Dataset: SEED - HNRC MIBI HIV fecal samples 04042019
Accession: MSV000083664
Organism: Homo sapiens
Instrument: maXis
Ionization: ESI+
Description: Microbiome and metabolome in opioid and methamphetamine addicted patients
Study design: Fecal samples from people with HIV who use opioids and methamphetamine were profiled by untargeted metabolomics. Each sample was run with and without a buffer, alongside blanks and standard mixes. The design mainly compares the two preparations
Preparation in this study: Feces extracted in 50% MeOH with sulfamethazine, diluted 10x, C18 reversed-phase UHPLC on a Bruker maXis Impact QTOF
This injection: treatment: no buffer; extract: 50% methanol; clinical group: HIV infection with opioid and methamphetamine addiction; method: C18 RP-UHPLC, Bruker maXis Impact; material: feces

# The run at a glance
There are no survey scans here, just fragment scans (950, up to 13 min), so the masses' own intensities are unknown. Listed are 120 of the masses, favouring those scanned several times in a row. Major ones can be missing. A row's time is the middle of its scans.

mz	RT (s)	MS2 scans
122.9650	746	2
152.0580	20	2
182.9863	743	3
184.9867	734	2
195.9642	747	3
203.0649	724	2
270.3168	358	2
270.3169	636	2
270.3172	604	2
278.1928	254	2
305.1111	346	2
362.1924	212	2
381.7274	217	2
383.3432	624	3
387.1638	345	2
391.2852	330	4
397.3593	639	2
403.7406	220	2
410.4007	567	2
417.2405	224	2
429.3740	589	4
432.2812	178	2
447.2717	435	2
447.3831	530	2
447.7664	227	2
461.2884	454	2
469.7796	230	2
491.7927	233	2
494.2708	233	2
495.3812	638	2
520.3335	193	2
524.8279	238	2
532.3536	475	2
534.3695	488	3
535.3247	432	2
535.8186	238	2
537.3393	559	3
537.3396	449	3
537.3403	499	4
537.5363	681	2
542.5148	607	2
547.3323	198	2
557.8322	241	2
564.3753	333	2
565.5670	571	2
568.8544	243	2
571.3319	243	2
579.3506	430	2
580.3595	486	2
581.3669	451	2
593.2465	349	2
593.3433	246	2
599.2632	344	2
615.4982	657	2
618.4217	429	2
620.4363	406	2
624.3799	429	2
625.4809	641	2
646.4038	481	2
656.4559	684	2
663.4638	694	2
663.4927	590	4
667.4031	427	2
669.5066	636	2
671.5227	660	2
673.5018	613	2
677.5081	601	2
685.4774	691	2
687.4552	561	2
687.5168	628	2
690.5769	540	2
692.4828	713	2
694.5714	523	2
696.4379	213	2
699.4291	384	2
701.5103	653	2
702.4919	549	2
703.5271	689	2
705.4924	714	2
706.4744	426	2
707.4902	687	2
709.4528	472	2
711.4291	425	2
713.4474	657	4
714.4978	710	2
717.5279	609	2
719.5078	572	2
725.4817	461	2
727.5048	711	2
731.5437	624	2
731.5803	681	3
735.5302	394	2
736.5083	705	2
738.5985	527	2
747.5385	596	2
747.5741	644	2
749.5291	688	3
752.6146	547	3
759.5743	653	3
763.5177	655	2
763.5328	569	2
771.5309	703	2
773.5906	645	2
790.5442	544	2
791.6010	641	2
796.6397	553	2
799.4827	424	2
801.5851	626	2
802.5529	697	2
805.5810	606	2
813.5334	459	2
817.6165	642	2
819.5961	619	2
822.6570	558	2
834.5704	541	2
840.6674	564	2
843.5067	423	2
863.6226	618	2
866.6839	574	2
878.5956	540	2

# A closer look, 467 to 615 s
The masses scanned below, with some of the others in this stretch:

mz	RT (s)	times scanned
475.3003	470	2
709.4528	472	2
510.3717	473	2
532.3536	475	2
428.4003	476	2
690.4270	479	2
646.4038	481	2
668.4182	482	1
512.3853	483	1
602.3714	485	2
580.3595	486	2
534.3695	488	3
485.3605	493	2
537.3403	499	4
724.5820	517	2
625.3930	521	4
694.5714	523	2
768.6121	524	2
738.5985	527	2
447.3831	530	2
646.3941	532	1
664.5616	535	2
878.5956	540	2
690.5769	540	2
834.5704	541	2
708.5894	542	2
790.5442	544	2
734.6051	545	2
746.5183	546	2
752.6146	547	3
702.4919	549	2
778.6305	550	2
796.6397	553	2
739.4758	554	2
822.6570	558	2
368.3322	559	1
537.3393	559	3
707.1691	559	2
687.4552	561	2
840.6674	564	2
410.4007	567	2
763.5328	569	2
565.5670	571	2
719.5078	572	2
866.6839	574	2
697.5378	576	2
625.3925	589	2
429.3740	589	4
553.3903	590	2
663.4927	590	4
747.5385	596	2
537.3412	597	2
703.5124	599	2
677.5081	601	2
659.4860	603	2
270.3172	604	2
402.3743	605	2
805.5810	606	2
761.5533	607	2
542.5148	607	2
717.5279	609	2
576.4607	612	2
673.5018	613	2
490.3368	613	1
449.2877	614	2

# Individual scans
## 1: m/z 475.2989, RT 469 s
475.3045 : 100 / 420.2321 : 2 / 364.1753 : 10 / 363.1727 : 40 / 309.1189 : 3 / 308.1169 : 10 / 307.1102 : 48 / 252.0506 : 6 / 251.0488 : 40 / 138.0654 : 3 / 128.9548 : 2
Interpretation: Ion C28H44O4P+, likely [M+H]+ of C28H43O4P; structure open. Estimated probability 0.89. Class: Organic phosphoric acids and derivatives.
Peak formulas, by exact mass:
m/z 475.3045 precursor
m/z 363.1727 C20H28O4P+
m/z 307.1102 C16H20O4P+
m/z 251.0488 C12H12O4P+

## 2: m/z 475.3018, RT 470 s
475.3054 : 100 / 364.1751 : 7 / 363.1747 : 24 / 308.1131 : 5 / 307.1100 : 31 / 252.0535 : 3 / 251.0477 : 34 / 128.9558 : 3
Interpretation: Ion C28H44O4P+, likely [M+H]+ of C28H43O4P; structure open. Estimated probability 0.90. Class: Organic phosphoric acids and derivatives.
Peak formulas, by exact mass:
m/z 475.3054 precursor
m/z 363.1747 C20H28O4P+
m/z 307.1100 C16H20O4P+
m/z 251.0477 C12H12O4P+

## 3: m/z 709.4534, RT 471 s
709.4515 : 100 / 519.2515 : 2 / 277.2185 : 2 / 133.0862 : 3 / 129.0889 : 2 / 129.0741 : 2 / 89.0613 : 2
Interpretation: Ion C37H66NaO11+, likely [M+Na]+ of C37H66O11; structure open. This ion alone may not settle the call. Estimated probability 0.76.

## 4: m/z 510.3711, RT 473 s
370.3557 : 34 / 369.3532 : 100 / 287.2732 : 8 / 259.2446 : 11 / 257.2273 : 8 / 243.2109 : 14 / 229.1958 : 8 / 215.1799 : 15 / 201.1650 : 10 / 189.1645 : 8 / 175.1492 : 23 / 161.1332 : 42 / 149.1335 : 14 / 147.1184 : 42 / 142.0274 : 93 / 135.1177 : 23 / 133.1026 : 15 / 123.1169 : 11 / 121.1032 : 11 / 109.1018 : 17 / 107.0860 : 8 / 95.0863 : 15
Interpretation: Level 2: C29H52NO4P | [M+H]+ | CC(C)CCCC(C)C1CCC2C3CC=C4CC(OP(=O)(O)OCCN)CCC4(C)C3CCC12C.
Peak formulas, by exact mass:
m/z 369.3532 C27H45+ from *C1CCC2(C)C(=CCC3C2CCC2(C)C(C(C)CCCC(C)C)CCC32)C1
m/z 287.2732 C21H35+
m/z 259.2446 C19H31+
m/z 257.2273 C19H29+
m/z 243.2109 C18H27+
m/z 229.1958 C17H25+
m/z 215.1799 C16H23+
m/z 201.1650 C15H21+
m/z 189.1645 C14H21+
m/z 175.1492 C13H19+
m/z 161.1332 C12H17+
m/z 149.1335 C11H17+
m/z 147.1184 C11H15+
m/z 142.0274 C2H9NO4P+
m/z 135.1177 C10H15+
m/z 123.1169 C9H15+
m/z 121.1032 C9H13+
m/z 109.1018 C8H13+
m/z 107.0860 C8H11+
m/z 95.0863 C7H11+

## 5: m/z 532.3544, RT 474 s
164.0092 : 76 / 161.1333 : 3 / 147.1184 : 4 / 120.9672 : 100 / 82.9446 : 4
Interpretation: Appears at about the same time as scan 4, and the two masses fit one molecule, C29H52NO4P, as [M+H]+ there and [M+Na]+ here. The ion is then C29H52NNaO4P+.

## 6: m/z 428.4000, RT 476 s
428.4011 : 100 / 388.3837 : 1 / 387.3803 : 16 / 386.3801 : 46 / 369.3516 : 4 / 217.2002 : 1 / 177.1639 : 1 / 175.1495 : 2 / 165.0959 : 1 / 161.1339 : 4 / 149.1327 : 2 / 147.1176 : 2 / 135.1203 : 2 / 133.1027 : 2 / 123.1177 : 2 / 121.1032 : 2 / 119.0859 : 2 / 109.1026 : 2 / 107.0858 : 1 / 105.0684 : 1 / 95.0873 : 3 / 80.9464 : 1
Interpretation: Best ion formula, uncertain: C28H50N3+. Estimated probability 0.58.
Peak formulas, by exact mass:
m/z 428.4011 precursor
m/z 386.3801 C27H48N+
m/z 369.3516 C27H45+
m/z 175.1495 C13H19+
m/z 161.1339 C12H17+
m/z 147.1176 C11H15+
m/z 123.1177 C9H15+
m/z 121.1032 C9H13+
m/z 119.0859 C9H11+
m/z 95.0873 C7H11+

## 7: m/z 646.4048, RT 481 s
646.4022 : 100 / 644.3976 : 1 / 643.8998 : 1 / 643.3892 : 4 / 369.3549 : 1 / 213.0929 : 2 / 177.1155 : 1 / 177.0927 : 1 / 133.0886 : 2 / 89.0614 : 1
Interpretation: Best ion formula, uncertain: C29H60NO14+. The call may need more than this one scan. Estimated probability 0.57.
Peak formulas, by exact mass:
m/z 369.3549 C27H45+
m/z 213.0929 C14H13O2+
m/z 177.0927 C11H13O2+
m/z 89.0614 C4H9O2+

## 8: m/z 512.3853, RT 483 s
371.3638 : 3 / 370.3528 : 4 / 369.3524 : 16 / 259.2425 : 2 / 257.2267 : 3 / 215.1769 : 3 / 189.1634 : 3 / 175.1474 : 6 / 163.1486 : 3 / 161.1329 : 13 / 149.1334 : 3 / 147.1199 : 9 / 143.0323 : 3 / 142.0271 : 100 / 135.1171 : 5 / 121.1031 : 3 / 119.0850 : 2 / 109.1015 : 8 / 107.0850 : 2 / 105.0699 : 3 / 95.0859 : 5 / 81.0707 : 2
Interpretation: Best ion formula, uncertain: C29H55NO4P+. Estimated probability 0.65.
Ranked candidates for C29H54NO4P [M+H]+:
CC(C)CCCC(C)C1CCC2C3CCC4CC(NCCOP(=O)(O)O)CCC4(C)C3CCC12C (in silico): 0.12
CC(C)CCCC(C)C1CCC2C3CCC4CC(OP(=O)(O)OCCN)CCC4(C)C3CCC12C (in silico): 0.04
none of these: 0.84
Peak formulas, by exact mass:
m/z 369.3524 C27H45+
m/z 161.1329 C12H17+
m/z 142.0271 C2H9NO4P+
m/z 135.1171 C10H15+
m/z 109.1015 C8H13+
m/z 95.0859 C7H11+

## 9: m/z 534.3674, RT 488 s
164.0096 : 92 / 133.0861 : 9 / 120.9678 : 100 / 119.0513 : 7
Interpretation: Best ion formula, uncertain: C29H54NNaO4P+. This scan alone may not settle the call.

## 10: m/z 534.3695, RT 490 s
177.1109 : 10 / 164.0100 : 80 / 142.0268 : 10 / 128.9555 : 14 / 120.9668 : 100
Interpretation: Best ion formula, uncertain: C29H54NNaO4P+. This scan alone may not settle the call. Much of the strong signal is not assigned to this ion.

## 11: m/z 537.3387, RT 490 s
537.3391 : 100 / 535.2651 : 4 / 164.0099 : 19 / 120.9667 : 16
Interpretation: Likely siloxane background ion. This scan alone may not settle the call. Estimated probability 0.93.

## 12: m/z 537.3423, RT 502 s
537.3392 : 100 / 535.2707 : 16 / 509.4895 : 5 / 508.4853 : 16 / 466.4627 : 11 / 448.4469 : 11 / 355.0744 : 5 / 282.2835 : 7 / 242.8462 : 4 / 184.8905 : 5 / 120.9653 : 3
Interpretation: The ion is C28H50NaO8+. This ion alone may not settle the call.

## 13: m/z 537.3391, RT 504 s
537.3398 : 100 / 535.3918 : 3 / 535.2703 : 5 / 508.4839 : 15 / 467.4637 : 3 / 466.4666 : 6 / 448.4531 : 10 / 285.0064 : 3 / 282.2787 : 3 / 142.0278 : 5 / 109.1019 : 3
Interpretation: Best ion formula, uncertain: C28H50NaO8+. This ion alone may not settle the call.

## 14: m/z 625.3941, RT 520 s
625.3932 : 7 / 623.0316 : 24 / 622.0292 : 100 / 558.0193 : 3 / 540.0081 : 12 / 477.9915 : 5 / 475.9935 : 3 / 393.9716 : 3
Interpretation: Best ion formula, uncertain: C34H57O10+. The call may need more than this one scan. Much of the strong signal is not assigned to this ion.

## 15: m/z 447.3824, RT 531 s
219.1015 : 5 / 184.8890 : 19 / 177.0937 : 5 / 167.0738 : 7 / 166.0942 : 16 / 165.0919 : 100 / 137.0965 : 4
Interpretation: Tentatively Cc1c(C)c2c(c(C)c1O)CCC(C)(CCCC(C)CC(O)CC(C)CCCC(C)C)O2 or a related isomer (C29H50O3, [M+H]+). Estimated probability 0.52.
Peak formulas, by exact mass:
m/z 177.0937 C11H13O2+
m/z 165.0919 C10H13O2+
m/z 137.0965 C9H13O+

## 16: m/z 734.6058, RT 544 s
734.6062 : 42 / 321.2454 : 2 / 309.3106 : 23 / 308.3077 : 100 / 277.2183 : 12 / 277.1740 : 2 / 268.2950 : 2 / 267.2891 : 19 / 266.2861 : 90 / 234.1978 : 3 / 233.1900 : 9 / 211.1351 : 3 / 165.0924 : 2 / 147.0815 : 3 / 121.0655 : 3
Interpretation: Ranked ion formulas (unconfirmed): C41H85NO7P+ 0.35. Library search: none.

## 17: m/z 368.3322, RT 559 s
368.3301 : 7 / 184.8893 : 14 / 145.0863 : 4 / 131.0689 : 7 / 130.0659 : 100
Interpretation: Best ion formula, uncertain: C26H42N+. Estimated probability 0.84.
Ranked candidates for C26H41N [M+H]+:
1-tetradecyl-2,3,4,9-tetrahydro-1H-carbazole, CCCCCCCCCCCCCCC1CCCc2c1[nH]c1ccccc21: 0.19
none of these: 0.81
Peak formulas, by exact mass:
m/z 368.3301 precursor
m/z 130.0659 C9H8N+

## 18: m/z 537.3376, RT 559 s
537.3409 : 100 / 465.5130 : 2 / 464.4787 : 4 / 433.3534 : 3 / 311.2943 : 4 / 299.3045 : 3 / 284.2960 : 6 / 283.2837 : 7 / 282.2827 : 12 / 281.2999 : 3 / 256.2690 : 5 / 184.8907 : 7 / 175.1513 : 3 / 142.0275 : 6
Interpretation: Best ion formula, uncertain: C28H50NaO8+. This ion alone may not settle the call.

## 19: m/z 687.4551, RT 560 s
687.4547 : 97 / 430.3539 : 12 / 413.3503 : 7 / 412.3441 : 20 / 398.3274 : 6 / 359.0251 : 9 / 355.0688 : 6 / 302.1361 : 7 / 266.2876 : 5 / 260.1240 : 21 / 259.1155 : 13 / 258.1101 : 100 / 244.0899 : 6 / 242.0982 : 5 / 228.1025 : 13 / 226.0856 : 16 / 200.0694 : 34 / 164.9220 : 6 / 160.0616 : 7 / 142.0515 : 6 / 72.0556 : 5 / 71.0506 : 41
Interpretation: Small ions: 142.0515 C6H8NO3+, 71.0506 C4H7O+. No formula scored well. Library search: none.

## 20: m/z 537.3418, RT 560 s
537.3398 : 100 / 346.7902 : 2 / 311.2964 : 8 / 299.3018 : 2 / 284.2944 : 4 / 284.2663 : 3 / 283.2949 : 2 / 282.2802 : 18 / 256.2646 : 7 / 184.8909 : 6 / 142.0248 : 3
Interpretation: The ion is C28H50NaO8+. This ion alone may not settle the call.

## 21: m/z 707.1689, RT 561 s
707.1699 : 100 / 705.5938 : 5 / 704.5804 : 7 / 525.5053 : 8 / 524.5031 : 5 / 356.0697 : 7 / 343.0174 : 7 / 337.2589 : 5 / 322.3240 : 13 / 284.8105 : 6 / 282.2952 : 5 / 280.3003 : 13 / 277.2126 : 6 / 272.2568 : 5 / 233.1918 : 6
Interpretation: Likely siloxane background ion. This scan alone may not settle the call. Estimated probability 0.93.

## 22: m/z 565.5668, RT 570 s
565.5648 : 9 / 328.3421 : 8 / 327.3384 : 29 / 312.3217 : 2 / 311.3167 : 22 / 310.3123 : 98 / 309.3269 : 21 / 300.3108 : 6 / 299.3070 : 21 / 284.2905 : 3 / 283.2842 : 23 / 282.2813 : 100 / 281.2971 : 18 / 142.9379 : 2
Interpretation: [M+H]+ of C36H72N2O2; probably N-[2-(hexadecanoylamino)ethyl]octadecanamide, CCCCCCCCCCCCCCCCCC(=O)NCCNC(=O)CCCCCCCCCCCCCCC or a near isomer. Estimated probability 0.73.
Peak formulas, by exact mass:
m/z 565.5648 precursor
m/z 327.3384 C20H43N2O+
m/z 310.3123 C20H40NO+
m/z 309.3269 C20H41N2+
m/z 299.3070 C18H39N2O+
m/z 282.2813 C18H36NO+
m/z 281.2971 C18H37N2+

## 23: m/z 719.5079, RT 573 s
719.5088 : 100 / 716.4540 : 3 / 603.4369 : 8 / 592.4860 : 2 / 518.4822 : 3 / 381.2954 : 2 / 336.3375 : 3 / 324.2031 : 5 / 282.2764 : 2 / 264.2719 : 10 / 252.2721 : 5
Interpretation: The ion is C40H72NaO9+. This ion alone may not settle the call.

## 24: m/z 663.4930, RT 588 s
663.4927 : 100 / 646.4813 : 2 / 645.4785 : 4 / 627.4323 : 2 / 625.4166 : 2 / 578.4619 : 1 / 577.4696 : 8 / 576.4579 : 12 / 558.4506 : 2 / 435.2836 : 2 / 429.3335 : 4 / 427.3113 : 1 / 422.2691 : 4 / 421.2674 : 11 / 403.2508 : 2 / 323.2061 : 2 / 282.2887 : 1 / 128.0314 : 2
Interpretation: Ion C36H68N2NaO7+, likely [M+Na]+ of C36H68N2O7; structure open. Estimated probability 0.94.
Ranked candidates for C36H68N2O7 [M+Na]+:
CC(C)CCCCCCCCCCCC(=O)OC(CCCCCCCCCCC(C)C)CC(=O)NCC(=O)NC(CO)C(=O)O: 0.27
Topostin D (D640), CCCCCCCCCCCCCC(CC(=O)NCC(=O)NC(CO)C(=O)O)OC(=O)CCCCCCCCCCCC(C)C: 0.06
CC(C)CCCCCCCCCCCC(CC(=O)NCC(=O)NC(CO)C(=O)O)OC(=O)CCCCCCCCCCC(C)C (in silico): 0.06
CCCCCCCCCCCCCC(=O)OC(CCCCCCCC)CCCCCCCC(=O)NCC(=O)NC(CO)C(=O)O: 0.05
NAGlySer 15:0/16:0, CCCCCCCCCCCCCCC(=O)OC(CCCCCCCC)CCCCCCC(=O)NCC(=O)NC(CO)C(=O)O: 0.04
none of these: 0.52
Peak formulas, by exact mass:
m/z 663.4927 precursor
m/z 558.4506 C33H61NNaO4+
m/z 435.2836 C22H40N2NaO5+
m/z 427.3113 C24H43O6+
m/z 421.2674 C21H38N2NaO5+
m/z 323.2061 C22H27O2+

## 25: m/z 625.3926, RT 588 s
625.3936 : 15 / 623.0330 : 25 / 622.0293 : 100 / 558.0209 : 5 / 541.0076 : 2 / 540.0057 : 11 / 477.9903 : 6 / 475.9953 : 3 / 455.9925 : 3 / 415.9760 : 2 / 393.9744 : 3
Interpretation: The ion is C32H58NaO10+. This ion alone may not settle the call. Much of the strong signal is not assigned to this ion.

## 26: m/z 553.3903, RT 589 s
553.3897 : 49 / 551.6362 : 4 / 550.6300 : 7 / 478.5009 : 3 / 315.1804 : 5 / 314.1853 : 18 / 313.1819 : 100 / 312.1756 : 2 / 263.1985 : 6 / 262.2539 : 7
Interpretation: Best ion formula, uncertain: C30H58NaO5S+. Estimated probability 0.71.
Ranked candidates for C30H58O5S [M+Na]+:
Didodecyl 3,3'-sulphinylbispropionate, CCCCCCCCCCCCOC(=O)CC[S+]([O-])CCC(=O)OCCCCCCCCCCCC: 0.37
none of these: 0.63
Peak formulas, by exact mass:
m/z 553.3897 precursor
m/z 313.1819 C15H30NaO3S+
m/z 263.1985 C15H28NaO2+

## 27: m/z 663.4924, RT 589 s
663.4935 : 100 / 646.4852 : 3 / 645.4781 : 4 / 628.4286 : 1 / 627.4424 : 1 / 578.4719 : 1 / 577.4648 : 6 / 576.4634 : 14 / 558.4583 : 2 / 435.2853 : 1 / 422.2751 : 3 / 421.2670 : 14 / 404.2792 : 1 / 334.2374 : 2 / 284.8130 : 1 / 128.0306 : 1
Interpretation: Tentatively Topostin D (D640), CCCCCCCCCCCCCC(CC(=O)NCC(=O)NC(CO)C(=O)O)OC(=O)CCCCCCCCCCCC(C)C or a related isomer (C36H68N2O7, [M+Na]+). Estimated probability 0.52.
Peak formulas, by exact mass:
m/z 663.4935 precursor
m/z 435.2853 C22H40N2NaO5+
m/z 421.2670 C21H38N2NaO5+
m/z 404.2792 C22H39NNaO4+
m/z 334.2374 C18H33NNaO3+

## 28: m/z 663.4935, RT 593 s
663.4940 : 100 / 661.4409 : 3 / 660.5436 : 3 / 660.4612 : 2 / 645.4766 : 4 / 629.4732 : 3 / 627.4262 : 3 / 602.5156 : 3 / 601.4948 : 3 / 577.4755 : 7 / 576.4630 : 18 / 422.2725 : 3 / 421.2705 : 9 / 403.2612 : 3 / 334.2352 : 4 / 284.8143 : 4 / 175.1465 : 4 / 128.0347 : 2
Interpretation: Ion C36H68N2NaO7+, likely [M+Na]+ of C36H68N2O7; structure open. This scan alone may not settle the call. Estimated probability 0.91.
Ranked candidates for C36H68N2O7 [M+Na]+:
CC(C)CCCCCCCCCCCC(=O)OC(CCCCCCCCCCC(C)C)CC(=O)NCC(=O)NC(CO)C(=O)O: 0.28
NAGlySer 15:0/16:0, CCCCCCCCCCCCCCC(=O)OC(CCCCCCCC)CCCCCCC(=O)NCC(=O)NC(CO)C(=O)O: 0.13
Topostin D (D640), CCCCCCCCCCCCCC(CC(=O)NCC(=O)NC(CO)C(=O)O)OC(=O)CCCCCCCCCCCC(C)C: 0.10
none of these: 0.49
Peak formulas, by exact mass:
m/z 663.4940 precursor
m/z 601.4948 C35H66N2NaO4+
m/z 421.2705 C21H38N2NaO5+
m/z 403.2612 C21H36N2NaO4+
m/z 334.2352 C18H33NNaO3+
m/z 128.0347 C5H6NO3+

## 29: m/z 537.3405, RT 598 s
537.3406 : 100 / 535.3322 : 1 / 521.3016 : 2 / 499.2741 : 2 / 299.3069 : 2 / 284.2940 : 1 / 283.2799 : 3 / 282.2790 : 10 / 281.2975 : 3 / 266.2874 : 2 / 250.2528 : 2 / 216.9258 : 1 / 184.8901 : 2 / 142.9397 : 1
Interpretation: The ion is C28H50NaO8+. This ion alone may not settle the call.

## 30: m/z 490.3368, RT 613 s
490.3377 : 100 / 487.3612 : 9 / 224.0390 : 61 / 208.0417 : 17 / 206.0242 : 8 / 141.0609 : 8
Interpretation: Ranked ion formulas (unconfirmed): C29H48NO3S+ 0.14. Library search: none.

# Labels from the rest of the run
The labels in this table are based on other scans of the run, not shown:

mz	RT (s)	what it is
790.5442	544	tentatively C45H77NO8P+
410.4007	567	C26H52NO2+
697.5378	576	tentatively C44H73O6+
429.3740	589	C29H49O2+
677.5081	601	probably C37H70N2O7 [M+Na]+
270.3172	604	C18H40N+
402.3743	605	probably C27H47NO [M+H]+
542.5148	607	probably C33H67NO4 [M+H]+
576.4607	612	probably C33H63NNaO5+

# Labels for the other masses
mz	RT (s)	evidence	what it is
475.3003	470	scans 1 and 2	probably C28H43O4P [M+H]+
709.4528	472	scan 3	probably C37H66O11 [M+Na]+
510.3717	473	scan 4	putatively CC(C)CCCC(C)C1CCC2C3CC=C4CC(OP(=O)(O)OCCN)CCC4(C)C3CCC12C, C29H52NO4P [M+H]+
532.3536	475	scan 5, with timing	probably [M+Na]+ of the molecule that gives 510.3717 (C29H52NO4P)
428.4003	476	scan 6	tentatively C28H50N3+
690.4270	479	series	probably an ethoxylated polymer, in a series with steps of C2H4O
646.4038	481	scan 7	tentatively C29H60NO14+, in a PEG-type series, so probably a contaminant
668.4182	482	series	probably an ethoxylated polymer, in a series with steps of C2H4O
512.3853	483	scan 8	tentatively C29H55NO4P+
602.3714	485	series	probably an ethoxylated polymer, in a series with steps of C2H4O
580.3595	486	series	probably an ethoxylated polymer, in a series with steps of C2H4O
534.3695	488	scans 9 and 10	tentatively C29H54NNaO4P+
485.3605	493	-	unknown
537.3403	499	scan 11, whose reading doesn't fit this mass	unknown
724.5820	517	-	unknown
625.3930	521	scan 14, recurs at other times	tentatively C34H57O10+ (the spectrum may be mixed) (perhaps background, or a peak's tail)
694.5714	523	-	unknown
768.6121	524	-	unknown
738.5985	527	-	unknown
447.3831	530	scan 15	tentatively Cc1c(C)c2c(c(C)c1O)CCC(C)(CCCC(C)CC(O)CC(C)CCCC(C)C)O2 or an isomer, C29H50O3 [M+H]+
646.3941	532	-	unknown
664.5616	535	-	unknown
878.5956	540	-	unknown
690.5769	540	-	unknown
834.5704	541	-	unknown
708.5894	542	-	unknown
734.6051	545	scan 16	unknown
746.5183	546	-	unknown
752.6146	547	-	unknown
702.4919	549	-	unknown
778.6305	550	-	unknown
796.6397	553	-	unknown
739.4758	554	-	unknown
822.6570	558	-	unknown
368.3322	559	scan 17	tentatively C26H42N+
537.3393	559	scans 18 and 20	tentatively C28H50NaO8+
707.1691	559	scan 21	probably a siloxane background ion
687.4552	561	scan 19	unknown
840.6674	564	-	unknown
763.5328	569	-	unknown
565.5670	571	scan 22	likely N-[2-(hexadecanoylamino)ethyl]octadecanamide or an isomer, C36H72N2O2 [M+H]+, usually a lab contaminant
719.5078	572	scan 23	probably C40H72NaO9+
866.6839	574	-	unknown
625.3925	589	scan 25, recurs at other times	probably C32H58NaO10+ (the spectrum may be mixed) (perhaps background, or a peak's tail)
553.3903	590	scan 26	tentatively C30H58NaO5S+
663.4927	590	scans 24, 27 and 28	tentatively Topostin D (D640) or an isomer, C36H68N2O7 [M+Na]+
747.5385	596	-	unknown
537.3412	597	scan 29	probably C28H50NaO8+
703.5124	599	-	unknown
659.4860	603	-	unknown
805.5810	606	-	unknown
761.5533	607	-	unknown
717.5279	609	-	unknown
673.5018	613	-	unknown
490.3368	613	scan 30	unknown
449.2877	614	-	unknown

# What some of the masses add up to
- At 473 s, 2 masses probably come from one molecule, putatively CC(C)CCCC(C)C1CCC2C3CC=C4CC(OP(=O)(O)OCCN)CCC4(C)C3CCC12C (C29H52NO4P): 510.3717 [M+H]+ and 532.3536 [M+Na]+.